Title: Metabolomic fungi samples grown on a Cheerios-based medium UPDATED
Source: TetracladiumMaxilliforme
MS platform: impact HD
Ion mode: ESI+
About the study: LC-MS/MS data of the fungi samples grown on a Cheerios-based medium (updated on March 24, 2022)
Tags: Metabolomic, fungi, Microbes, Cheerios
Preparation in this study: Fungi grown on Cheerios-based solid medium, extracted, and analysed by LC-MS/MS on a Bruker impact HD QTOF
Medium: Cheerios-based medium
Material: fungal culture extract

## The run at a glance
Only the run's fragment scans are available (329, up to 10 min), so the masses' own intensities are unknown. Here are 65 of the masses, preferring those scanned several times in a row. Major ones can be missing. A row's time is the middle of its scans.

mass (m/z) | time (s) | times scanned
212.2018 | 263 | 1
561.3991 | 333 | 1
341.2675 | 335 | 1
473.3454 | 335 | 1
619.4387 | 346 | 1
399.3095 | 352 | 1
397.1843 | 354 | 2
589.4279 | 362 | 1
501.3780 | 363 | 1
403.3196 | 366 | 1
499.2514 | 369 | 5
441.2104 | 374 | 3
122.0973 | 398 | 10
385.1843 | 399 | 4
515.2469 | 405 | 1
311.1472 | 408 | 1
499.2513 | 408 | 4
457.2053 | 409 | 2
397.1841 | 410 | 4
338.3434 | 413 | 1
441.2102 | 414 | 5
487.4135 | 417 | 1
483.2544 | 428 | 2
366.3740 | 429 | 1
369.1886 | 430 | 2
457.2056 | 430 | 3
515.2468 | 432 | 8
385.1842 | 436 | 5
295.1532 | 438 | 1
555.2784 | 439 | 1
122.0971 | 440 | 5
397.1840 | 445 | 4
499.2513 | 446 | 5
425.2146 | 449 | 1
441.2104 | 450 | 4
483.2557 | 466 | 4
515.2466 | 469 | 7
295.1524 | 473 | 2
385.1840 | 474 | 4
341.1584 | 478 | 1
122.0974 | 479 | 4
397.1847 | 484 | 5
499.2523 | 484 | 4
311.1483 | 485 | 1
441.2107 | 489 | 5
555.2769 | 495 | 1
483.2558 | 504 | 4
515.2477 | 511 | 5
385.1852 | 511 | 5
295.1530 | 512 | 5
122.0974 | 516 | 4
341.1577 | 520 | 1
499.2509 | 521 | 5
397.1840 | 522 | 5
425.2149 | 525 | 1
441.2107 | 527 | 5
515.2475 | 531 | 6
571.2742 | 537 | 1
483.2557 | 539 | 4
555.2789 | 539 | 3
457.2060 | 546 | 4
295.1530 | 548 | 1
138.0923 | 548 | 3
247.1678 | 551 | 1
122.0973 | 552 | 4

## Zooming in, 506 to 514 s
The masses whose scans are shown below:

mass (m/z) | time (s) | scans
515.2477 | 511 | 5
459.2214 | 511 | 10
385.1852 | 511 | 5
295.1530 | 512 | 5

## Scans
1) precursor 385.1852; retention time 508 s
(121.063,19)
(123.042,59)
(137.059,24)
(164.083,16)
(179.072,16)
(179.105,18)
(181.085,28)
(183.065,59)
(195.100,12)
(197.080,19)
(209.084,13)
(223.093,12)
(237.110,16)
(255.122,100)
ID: Best ion formula, uncertain: C17H30NaO8+. Estimated probability 0.60.

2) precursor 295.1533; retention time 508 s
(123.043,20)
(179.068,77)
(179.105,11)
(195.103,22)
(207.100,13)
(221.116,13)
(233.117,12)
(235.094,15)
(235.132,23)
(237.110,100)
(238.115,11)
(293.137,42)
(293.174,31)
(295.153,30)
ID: Fragment formulas: 235.132 C14H19O3+, 235.094 C11H16NaO4+. Best ion formula, uncertain: C14H24NaO5+. Estimated probability 0.80.
Structure candidates for C14H24O5 [M+Na]+, most likely first: 1,2-bis[(4S)-2,2-dimethyl-1,3-dioxolan-4-yl]but-3-en-2-ol, C=CC(O)(CC1COC(C)(C)O1)C1COC(C)(C)O1 (0.16); not listed (0.84)

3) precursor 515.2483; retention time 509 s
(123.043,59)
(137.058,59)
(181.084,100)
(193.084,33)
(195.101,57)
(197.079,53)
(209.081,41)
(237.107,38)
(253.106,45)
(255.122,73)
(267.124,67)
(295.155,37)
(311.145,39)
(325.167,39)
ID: Best ion formula, uncertain: C23H40NaO11+. This scan alone may not settle the call. Estimated probability 0.72.

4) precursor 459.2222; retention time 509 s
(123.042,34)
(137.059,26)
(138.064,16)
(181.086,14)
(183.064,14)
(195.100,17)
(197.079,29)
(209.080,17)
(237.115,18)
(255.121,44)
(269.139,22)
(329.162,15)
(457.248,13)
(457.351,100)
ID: Reads as magnesium adduct ion (MgC16H38N3O8Cl+). Estimated probability 0.85.

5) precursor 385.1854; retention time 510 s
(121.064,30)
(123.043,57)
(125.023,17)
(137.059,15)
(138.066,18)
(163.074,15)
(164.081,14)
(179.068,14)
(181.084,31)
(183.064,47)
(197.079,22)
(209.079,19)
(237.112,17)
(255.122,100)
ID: Best ion formula, uncertain: C17H30NaO8+. Estimated probability 0.60.

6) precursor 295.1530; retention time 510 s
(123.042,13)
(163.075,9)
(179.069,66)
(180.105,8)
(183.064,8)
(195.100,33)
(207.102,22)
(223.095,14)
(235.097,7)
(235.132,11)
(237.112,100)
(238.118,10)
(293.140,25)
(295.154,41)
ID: Peaks explained: 235.132 C14H19O3+, 207.102 C12H15O3+. Best ion formula, uncertain: C14H24NaO5+.

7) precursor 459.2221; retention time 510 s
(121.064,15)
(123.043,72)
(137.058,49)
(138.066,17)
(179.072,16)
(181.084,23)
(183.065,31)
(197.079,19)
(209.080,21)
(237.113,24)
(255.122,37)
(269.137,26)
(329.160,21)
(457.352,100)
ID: Reads as magnesium adduct ion (MgC16H38N3O8Cl+). Estimated probability 0.85.

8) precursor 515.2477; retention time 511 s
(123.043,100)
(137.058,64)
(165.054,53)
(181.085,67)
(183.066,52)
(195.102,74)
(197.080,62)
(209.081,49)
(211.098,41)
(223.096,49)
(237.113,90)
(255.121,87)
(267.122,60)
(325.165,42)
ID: Best ion formula, uncertain: C23H40NaO11+. This scan alone may not settle the call. Estimated probability 0.73.

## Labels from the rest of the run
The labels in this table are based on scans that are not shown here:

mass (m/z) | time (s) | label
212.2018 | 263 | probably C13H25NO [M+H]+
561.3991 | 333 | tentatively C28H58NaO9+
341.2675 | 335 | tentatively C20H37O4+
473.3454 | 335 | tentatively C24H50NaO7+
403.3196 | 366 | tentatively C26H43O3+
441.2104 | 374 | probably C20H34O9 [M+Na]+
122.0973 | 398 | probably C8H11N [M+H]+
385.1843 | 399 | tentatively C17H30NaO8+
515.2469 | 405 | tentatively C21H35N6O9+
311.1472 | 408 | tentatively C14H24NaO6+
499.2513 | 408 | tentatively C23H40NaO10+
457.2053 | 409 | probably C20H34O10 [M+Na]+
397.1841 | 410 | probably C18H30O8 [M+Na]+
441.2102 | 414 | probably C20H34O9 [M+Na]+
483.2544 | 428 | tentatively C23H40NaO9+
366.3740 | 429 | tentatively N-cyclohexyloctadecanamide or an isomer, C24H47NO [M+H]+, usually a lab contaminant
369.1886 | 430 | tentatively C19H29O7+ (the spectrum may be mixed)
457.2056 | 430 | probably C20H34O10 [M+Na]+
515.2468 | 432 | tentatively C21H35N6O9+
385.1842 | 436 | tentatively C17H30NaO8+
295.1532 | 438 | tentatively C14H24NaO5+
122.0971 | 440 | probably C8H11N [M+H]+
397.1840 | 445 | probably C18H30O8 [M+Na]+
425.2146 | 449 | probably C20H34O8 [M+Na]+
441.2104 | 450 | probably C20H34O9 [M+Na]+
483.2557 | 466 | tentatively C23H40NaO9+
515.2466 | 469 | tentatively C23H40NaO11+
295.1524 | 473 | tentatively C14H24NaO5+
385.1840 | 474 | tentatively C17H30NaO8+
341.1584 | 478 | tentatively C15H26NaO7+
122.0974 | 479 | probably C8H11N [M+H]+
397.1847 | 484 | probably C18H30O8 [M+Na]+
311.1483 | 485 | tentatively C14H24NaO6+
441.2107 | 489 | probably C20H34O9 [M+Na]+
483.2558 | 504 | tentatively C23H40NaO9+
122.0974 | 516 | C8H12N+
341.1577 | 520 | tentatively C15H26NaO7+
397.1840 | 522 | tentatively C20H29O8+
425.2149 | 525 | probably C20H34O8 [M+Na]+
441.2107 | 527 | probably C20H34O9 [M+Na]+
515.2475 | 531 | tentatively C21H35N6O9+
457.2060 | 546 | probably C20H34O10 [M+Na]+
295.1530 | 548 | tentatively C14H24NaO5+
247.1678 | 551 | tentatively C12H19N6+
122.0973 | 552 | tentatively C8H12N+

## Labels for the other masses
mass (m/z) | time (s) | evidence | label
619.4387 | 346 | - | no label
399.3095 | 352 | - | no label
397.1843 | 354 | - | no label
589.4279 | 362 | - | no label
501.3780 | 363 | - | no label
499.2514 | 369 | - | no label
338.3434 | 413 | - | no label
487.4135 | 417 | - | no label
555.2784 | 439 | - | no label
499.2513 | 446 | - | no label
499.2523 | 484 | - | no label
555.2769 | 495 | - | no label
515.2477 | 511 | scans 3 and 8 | tentatively C23H40NaO11+
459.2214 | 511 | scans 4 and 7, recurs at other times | probably a magnesium adduct ion (perhaps background, or a peak's tail)
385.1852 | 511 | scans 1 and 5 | tentatively C17H30NaO8+
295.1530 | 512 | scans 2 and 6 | tentatively C14H24NaO5+
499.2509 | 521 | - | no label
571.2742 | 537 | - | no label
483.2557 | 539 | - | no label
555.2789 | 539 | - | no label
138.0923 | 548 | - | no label